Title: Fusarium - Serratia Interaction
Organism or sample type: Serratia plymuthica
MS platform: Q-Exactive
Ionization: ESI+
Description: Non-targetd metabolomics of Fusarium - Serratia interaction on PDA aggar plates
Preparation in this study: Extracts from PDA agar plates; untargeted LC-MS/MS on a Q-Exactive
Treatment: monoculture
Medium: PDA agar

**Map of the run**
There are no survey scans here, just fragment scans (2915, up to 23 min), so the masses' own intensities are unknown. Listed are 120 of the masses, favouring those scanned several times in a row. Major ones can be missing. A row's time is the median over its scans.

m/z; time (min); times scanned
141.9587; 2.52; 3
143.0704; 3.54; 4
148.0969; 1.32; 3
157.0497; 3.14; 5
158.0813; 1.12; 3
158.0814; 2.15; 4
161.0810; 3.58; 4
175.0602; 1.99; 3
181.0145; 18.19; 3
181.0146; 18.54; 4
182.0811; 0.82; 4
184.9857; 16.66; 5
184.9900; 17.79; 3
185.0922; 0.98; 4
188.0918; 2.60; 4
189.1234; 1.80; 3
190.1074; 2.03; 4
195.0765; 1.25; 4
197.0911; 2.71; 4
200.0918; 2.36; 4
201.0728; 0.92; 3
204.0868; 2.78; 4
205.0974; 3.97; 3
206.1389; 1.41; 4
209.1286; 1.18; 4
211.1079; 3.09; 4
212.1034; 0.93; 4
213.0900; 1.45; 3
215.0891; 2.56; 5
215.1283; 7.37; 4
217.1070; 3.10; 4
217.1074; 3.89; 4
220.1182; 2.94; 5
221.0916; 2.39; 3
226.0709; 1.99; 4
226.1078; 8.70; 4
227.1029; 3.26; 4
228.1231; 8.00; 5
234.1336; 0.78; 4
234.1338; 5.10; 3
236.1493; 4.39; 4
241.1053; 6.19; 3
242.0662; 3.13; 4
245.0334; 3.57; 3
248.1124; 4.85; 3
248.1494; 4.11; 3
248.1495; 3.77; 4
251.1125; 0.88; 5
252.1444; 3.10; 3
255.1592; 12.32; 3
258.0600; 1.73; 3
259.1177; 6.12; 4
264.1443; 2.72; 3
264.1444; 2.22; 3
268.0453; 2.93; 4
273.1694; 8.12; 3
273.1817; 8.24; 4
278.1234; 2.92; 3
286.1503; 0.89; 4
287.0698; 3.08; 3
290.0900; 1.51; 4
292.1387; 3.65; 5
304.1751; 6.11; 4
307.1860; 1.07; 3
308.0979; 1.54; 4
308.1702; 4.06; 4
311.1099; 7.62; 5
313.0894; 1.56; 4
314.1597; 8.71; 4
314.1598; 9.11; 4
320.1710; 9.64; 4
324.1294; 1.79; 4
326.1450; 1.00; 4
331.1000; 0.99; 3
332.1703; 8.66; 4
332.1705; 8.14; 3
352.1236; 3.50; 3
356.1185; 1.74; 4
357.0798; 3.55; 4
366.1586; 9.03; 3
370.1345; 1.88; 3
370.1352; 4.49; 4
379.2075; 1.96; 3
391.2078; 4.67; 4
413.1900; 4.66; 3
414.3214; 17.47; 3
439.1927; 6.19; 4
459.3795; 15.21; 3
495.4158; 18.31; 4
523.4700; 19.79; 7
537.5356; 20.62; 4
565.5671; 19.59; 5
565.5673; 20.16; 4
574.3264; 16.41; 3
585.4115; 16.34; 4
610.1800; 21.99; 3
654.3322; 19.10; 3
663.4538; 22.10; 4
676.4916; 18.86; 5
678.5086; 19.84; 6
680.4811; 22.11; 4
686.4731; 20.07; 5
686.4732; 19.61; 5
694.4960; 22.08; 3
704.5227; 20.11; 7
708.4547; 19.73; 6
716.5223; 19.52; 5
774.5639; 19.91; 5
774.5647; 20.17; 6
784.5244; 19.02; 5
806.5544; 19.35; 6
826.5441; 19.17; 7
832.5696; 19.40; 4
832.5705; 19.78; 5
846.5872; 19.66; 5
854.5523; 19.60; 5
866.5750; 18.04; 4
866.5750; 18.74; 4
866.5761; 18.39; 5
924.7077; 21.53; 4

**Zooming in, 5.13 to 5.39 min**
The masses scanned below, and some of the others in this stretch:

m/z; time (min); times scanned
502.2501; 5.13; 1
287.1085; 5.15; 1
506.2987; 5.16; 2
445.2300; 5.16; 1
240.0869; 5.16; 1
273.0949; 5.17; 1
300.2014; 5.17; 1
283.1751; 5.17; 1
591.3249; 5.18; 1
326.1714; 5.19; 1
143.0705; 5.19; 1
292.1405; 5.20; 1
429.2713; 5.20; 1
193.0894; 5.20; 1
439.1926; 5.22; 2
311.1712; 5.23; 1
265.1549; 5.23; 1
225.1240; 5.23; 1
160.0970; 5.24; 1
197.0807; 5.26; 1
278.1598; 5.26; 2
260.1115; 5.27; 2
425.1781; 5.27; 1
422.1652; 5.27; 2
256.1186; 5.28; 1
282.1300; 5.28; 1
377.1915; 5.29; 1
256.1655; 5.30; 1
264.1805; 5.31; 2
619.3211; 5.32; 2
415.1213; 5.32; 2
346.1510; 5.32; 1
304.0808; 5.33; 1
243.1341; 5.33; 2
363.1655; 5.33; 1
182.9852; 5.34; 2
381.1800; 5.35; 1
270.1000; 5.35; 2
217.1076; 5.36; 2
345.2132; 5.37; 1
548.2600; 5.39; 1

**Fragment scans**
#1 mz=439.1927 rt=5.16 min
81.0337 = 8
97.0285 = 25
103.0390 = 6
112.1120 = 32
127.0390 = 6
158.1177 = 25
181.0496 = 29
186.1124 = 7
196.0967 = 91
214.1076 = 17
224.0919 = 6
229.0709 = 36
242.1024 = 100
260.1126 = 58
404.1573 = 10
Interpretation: Tentative formulas, best first: C17H31N2O11+ 0.64. Top candidate: [M+H]+ of C17H30N2O11. If C17H31N2O11+: fragment formulas: 404.1573 C17H26NO10+, 260.1126 C11H18NO6+, 242.1024 C11H16NO5+, 229.0709 C10H13O6+, 224.0919 C11H14NO4+, 214.1076 C10H16NO4+, 196.0967 C10H14NO3+, 186.1124 C9H16NO3+, 181.0496 C9H9O4+, 158.1177 C8H16NO2+, 127.0390 C6H7O3+, 112.1120 C7H14N+, 103.0390 C4H7O3+, 97.0285 C5H5O2+, 81.0337 C5H5O+.

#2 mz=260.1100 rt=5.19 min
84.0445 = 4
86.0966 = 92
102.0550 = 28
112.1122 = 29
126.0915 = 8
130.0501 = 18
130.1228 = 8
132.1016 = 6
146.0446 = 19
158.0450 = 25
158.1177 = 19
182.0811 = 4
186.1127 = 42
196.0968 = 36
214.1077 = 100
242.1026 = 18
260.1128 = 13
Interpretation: By mass alone: 158.1177 C8H16NO2+, 130.1228 C7H16NO+, 102.0550 C4H8NO2+, 86.0966 C5H12N+. Possible markers: 86.0966 (leucine or isoleucine immonium).

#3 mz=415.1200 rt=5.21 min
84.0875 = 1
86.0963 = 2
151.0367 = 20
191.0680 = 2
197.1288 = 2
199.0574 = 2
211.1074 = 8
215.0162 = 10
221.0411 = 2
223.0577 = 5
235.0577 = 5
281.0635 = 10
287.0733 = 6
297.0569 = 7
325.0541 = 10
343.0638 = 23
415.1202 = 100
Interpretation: Ion C16H24NaO11+, likely [M+Na]+ of C16H24O11; structure open. Estimated probability 0.97.
Peak formulas, by exact mass: 151.0367 C6H8NaO3+; 191.0680 C9H12NaO3+; 199.0574 C7H12NaO5+; 215.0162 C6H8NaO7+; 221.0411 C9H10NaO5+; 223.0577 C9H12NaO5+; 235.0577 C10H12NaO5+; 281.0635 C11H14NaO7+; 287.0733 C10H16NaO8+; 297.0569 C11H14NaO8+; 343.0638 C12H16NaO10+ loss of C4H8O; 415.1202 C16H24NaO11+ (precursor)

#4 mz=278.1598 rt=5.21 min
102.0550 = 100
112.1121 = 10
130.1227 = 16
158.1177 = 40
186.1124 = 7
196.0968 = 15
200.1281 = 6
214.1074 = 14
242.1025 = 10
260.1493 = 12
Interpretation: Ion C12H24NO6+, likely [M+H]+ of C12H23NO6; structure open. Estimated probability 0.86. Likely class: Carboxylic acids and derivatives.
Peak formulas, by exact mass: 102.0550 C4H8NO2+; 112.1121 C7H14N+; 130.1227 C7H16NO+; 158.1177 C8H16NO2+; 186.1124 C9H16NO3+ loss of C3H8O3; 196.0968 C10H14NO3+; 200.1281 C10H18NO3+ loss of C2H6O3; 214.1074 C10H16NO4+; 260.1493 C12H22NO5+ loss of H2O

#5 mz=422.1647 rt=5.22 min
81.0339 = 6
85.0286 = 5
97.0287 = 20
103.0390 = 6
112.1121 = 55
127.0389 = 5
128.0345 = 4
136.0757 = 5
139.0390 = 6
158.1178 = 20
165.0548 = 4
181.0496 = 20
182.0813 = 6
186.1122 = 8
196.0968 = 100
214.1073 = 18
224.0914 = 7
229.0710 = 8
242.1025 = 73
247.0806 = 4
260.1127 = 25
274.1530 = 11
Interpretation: Tentative composition C17H28NO11+. This scan alone may not settle the call. Estimated probability 0.72.
Peak formulas, by exact mass: 81.0339 C5H5O+; 85.0286 C4H5O2+; 97.0287 C5H5O2+; 103.0390 C4H7O3+; 112.1121 C7H14N+; 127.0389 C6H7O3+; 128.0345 C5H6NO3+; 136.0757 C8H10NO+; 139.0390 C7H7O3+; 158.1178 C8H16NO2+; 165.0548 C9H9O3+; 181.0496 C9H9O4+; 182.0813 C9H12NO3+; 186.1122 C9H16NO3+; 196.0968 C10H14NO3+; 214.1073 C10H16NO4+; 224.0914 C11H14NO4+; 229.0710 C10H13O6+; 242.1025 C11H16NO5+; 247.0806 C10H15O7+; 260.1127 C11H18NO6+

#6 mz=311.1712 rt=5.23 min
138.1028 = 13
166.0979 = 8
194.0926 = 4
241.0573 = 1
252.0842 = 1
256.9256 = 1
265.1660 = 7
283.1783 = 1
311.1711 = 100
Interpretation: Tentative composition C14H23N4O4+. Estimated probability 0.73.
Peak formulas, by exact mass: 138.1028 C7H12N3+; 166.0979 C8H12N3O+; 194.0926 C9H12N3O2+; 265.1660 C13H21N4O2+ loss of CH2O2; 311.1711 C14H23N4O4+ (precursor)

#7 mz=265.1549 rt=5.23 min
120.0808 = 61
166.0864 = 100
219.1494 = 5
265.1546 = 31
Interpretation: Ion C14H21N2O3+, likely [M+H]+ of C14H20N2O3; structure open. Estimated probability 0.92. Likely class: Carboxylic acids and derivatives.
Peak formulas, by exact mass: 120.0808 C8H10N+; 166.0864 C9H12NO2+ loss of C5H9NO; 219.1494 C13H19N2O+ loss of CH2O2; 265.1546 C14H21N2O3+ (precursor)
Possible structures (probability): 2-(pent-2-enoylamino)-3-phenylpropanoic acid, CCC=CC(=O)NC(Cc1ccccc1)C(=O)O as [M+NH4]+ (in silico) 7%; Valylphenylalanine, CC(C)C(N)C(=O)NC(Cc1ccccc1)C(=O)O as [M+H]+ 6%; 2-(butan-2-ylcarbamoylamino)-3-phenylpropanoic acid, CCC(C)NC(=O)NC(Cc1ccccc1)C(=O)O as [M+H]+ 5%; 2-(5-aminopentanoylamino)-3-phenylpropanoic acid, NCCCCC(=O)NC(Cc1ccccc1)C(=O)O as [M+H]+ 5%; something else 77%

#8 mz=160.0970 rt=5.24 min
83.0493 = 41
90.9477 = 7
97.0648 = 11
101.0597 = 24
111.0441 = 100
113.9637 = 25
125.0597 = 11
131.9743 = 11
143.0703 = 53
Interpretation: Ion C7H14NO3+, likely [M+NH4]+ of C7H10O3; structure open. Estimated probability 0.95.
Peak formulas, by exact mass: 83.0493 C5H7O+ loss of C2H7NO2; 97.0648 C6H9O+ loss of CH5NO2; 101.0597 C5H9O2+ loss of C2H5NO; 111.0441 C6H7O2+; 125.0597 C7H9O2+ loss of H2O + NH3; 143.0703 C7H11O3+ loss of NH3

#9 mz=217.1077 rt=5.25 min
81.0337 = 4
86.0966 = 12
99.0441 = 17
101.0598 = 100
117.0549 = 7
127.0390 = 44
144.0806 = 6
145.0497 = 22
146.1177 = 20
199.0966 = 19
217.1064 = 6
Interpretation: Mass differences fit H2O to 199.0966. By mass alone: 144.0806 C10H10N+, 117.0549 C5H9O3+, 101.0598 C5H9O2+, 86.0966 C5H12N+.

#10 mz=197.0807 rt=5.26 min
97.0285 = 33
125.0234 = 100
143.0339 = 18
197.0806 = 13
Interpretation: Ion C10H13O4+, likely [M+H]+ of C10H12O4; structure open. Estimated probability 0.81.
Peak formulas, by exact mass: 97.0285 C5H5O2+; 125.0234 C6H5O3+ loss of C4H8O; 143.0339 C6H7O4+ loss of C4H6; 197.0806 C10H13O4+ (precursor)
Possible structures for C10H12O4 [M+H]+ (probability): 3',5'-Dimethoxy-4'-hydroxyacetophenone, COc1cc(C(C)=O)cc(OC)c1O 15%; something else 85%

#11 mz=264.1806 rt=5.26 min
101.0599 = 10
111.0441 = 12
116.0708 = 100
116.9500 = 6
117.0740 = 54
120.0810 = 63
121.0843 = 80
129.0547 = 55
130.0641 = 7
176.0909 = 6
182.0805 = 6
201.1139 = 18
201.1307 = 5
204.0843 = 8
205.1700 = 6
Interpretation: Tentative composition C12H26NO5+. Estimated probability 0.88.
Peak formulas, by exact mass: 101.0599 C5H9O2+; 111.0441 C6H7O2+; 129.0547 C6H9O3+; 176.0909 C7H14NO4+ loss of C5H12O

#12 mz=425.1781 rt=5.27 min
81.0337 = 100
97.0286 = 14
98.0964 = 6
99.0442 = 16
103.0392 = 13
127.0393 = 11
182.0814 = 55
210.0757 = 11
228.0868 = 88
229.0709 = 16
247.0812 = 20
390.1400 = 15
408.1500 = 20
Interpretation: Tentative composition C16H29N2O11+. Estimated probability 0.70.
Peak formulas, by exact mass: 81.0337 C5H5O+; 97.0286 C5H5O2+; 98.0964 C6H12N+; 99.0442 C5H7O2+; 103.0392 C4H7O3+; 127.0393 C6H7O3+; 182.0814 C9H12NO3+; 210.0757 C10H12NO4+; 228.0868 C10H14NO5+; 229.0709 C10H13O6+; 247.0812 C10H15O7+; 390.1400 C16H24NO10+ loss of H2O + NH3; 408.1500 C16H26NO11+ loss of NH3

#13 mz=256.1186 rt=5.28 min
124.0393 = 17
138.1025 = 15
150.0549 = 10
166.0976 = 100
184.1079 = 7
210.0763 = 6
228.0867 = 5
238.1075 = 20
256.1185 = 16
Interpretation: Tentative composition C12H18NO5+.

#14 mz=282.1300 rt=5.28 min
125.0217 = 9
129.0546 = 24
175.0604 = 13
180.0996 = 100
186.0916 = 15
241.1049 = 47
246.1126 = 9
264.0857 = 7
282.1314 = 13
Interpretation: Ion C12H21NNaO5+, likely [M+Na]+ of C12H21NO5; structure open. Another ion of the same compound would help confirm this. Estimated probability 0.71.
Peak formulas, by exact mass: 125.0217 C4H6NaO3+; 129.0546 C6H9O3+; 175.0604 C7H11O5+; 180.0996 C8H15NNaO2+; 186.0916 C12H12NO+; 241.1049 C10H18NaO5+ loss of C2H3N; 282.1314 C12H21NNaO5+ (precursor)

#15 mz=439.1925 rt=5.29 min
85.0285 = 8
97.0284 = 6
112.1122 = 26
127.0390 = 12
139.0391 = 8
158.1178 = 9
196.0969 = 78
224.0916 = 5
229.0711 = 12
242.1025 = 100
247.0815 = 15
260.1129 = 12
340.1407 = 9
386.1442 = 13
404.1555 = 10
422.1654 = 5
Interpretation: Tentative composition C17H31N2O11+. Another ion of the same compound would help confirm this. Estimated probability 0.83.
Peak formulas, by exact mass: 85.0285 C4H5O2+; 97.0284 C5H5O2+; 112.1122 C7H14N+; 127.0390 C6H7O3+; 139.0391 C7H7O3+; 158.1178 C8H16NO2+; 196.0969 C10H14NO3+; 224.0916 C11H14NO4+; 229.0711 C10H13O6+; 242.1025 C11H16NO5+; 247.0815 C10H15O7+; 260.1129 C11H18NO6+; 340.1407 C16H22NO7+; 386.1442 C17H24NO9+ loss of 2 H2O + NH3; 404.1555 C17H26NO10+ loss of H2O + NH3; 422.1654 C17H28NO11+ loss of NH3

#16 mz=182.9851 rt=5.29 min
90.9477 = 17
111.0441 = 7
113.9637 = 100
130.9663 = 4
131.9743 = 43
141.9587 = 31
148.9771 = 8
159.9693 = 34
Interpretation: Reads as inorganic or metal-containing ion. Estimated probability 0.80.

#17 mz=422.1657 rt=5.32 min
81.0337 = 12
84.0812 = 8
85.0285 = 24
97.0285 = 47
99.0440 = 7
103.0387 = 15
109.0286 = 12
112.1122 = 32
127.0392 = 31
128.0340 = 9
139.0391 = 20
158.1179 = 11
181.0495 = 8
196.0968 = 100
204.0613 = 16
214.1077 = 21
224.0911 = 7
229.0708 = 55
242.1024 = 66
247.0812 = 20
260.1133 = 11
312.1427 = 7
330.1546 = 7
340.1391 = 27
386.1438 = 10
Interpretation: Ion formula C17H28NO11+; adduct and structure open. Estimated probability 0.93.
Peak formulas, by exact mass: 81.0337 C5H5O+; 84.0812 C5H10N+; 85.0285 C4H5O2+; 97.0285 C5H5O2+; 99.0440 C5H7O2+; 103.0387 C4H7O3+; 109.0286 C6H5O2+; 112.1122 C7H14N+; 127.0392 C6H7O3+; 128.0340 C5H6NO3+; 139.0391 C7H7O3+; 158.1179 C8H16NO2+; 181.0495 C9H9O4+; 196.0968 C10H14NO3+; 214.1077 C10H16NO4+; 224.0911 C11H14NO4+; 229.0708 C10H13O6+; 242.1024 C11H16NO5+; 247.0812 C10H15O7+; 260.1133 C11H18NO6+; 312.1427 C15H22NO6+; 330.1546 C15H24NO7+ loss of C2H4O4; 340.1391 C16H22NO7+; 386.1438 C17H24NO9+ loss of 2 H2O

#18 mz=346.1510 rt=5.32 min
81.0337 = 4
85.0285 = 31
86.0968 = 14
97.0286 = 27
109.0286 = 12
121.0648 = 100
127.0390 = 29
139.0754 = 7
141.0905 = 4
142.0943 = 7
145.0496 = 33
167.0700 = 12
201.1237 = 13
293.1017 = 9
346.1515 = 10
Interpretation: Ion C15H24NO8+, likely [M+NH4]+ of C15H20O8; structure open. Estimated probability 0.96.
Peak formulas, by exact mass: 81.0337 C5H5O+; 85.0285 C4H5O2+; 97.0286 C5H5O2+; 109.0286 C6H5O2+; 121.0648 C8H9O+; 127.0390 C6H7O3+; 139.0754 C8H11O2+; 141.0905 C8H13O2+; 145.0496 C6H9O4+; 167.0700 C9H11O3+; 293.1017 C15H17O6+ loss of 2 H2O + NH3; 346.1515 C15H24NO8+ (precursor)
Possible structures for C15H20O8 [M+NH4]+ (probability): 3-phenyllactyl-glucose, O=C(OC1OC(CO)C(O)C(O)C1O)C(O)Cc1ccccc1 14%; O=C(O)C(Cc1ccccc1)OC1OC(CO)C(O)C(O)C1O (in silico) 6%; O=C(O)C(COC1OC(CO)C(O)C(O)C1O)c1ccccc1 3%; something else 77%

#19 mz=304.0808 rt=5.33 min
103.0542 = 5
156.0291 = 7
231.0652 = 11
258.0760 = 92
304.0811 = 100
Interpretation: Tentative composition C15H14NO6+. Estimated probability 0.74.
Peak formulas, by exact mass: 103.0542 C8H7+; 156.0291 C6H6NO4+; 231.0652 C13H11O4+ loss of C2H3NO2; 258.0760 C14H12NO4+ loss of CH2O2; 304.0811 C15H14NO6+ (precursor)

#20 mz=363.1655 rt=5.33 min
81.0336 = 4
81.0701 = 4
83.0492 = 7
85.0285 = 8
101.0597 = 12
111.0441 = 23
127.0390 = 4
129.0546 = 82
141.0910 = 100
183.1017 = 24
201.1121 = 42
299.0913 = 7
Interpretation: Ion formula C16H27O9+; adduct and structure open. Estimated probability 0.99.
Peak formulas, by exact mass: 81.0336 C5H5O+; 81.0701 C6H9+; 83.0492 C5H7O+; 85.0285 C4H5O2+; 101.0597 C5H9O2+; 111.0441 C6H7O2+; 127.0390 C6H7O3+; 129.0546 C6H9O3+; 141.0910 C8H13O2+; 183.1017 C10H15O3+; 201.1121 C10H17O4+

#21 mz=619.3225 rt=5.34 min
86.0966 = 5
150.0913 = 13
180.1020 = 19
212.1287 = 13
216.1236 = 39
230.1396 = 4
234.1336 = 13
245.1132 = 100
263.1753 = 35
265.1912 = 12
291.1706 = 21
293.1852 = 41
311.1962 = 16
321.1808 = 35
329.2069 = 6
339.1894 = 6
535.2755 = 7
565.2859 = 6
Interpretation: Tentative formulas, best first: C32H47N2O10+ 0.10.

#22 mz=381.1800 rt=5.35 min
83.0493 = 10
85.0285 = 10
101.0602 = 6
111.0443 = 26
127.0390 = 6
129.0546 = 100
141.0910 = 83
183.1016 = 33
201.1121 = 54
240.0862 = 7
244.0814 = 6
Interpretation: By mass alone: 127.0390 C6H7O3+, 111.0443 C6H7O2+, 101.0602 C5H9O2+, 85.0285 C4H5O2+, 83.0493 C5H7O+. Tentative formulas, best first: C22H25N2O4+ 0.44.

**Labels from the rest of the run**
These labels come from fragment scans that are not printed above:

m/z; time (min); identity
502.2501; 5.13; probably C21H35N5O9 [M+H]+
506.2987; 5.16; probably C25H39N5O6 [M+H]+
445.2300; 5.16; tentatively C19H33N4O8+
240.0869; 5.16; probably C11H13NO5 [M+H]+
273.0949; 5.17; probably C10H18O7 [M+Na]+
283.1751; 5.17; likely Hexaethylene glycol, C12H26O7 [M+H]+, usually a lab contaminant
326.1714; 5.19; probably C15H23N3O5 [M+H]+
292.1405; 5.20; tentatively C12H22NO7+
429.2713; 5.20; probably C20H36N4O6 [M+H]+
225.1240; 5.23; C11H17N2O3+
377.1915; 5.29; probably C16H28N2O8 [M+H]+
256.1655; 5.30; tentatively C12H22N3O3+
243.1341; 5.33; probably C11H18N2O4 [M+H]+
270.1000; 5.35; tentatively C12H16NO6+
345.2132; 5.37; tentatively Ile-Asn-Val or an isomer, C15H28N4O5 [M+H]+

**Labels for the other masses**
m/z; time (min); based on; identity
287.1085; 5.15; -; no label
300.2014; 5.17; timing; probably [M+NH4]+ of the molecule that gives 283.1751 (likely Hexaethylene glycol), usually a lab contaminant
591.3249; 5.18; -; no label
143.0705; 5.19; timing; probably [M+H]+ of the molecule that gives 160.0970 (C7H10O3)
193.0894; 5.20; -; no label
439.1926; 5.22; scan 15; tentatively C17H31N2O11+
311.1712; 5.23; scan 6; tentatively C14H23N4O4+
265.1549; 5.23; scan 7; probably C14H20N2O3 [M+H]+
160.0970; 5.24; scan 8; probably C7H10O3 [M+NH4]+
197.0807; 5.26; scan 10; probably C10H12O4 [M+H]+
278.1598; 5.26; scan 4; probably C12H23NO6 [M+H]+
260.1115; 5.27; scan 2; no label
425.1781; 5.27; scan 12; tentatively C16H29N2O11+
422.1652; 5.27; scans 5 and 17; tentatively C17H28NO11+
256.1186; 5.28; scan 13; tentatively C12H18NO5+
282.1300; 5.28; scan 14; probably C12H21NO5 [M+Na]+
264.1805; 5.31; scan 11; tentatively C12H26NO5+
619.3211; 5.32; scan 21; no label
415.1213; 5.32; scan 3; probably C16H24O11 [M+Na]+
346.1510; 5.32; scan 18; probably C15H20O8 [M+NH4]+
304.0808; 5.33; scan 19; tentatively C15H14NO6+
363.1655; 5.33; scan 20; C16H27O9+
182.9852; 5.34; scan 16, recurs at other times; probably an inorganic or metal-containing ion (perhaps background, or a peak's tail)
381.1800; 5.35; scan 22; no label
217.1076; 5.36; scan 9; no label
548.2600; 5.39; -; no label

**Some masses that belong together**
- At 5.17 min, 2 masses probably come from one molecule, likely Hexaethylene glycol (C12H26O7), usually a lab contaminant: 283.1751 [M+H]+ and 300.2014 [M+NH4]+.
- At 5.24 min, 2 masses probably come from one molecule, C7H10O3: 160.0970 [M+NH4]+ and 143.0705 [M+H]+.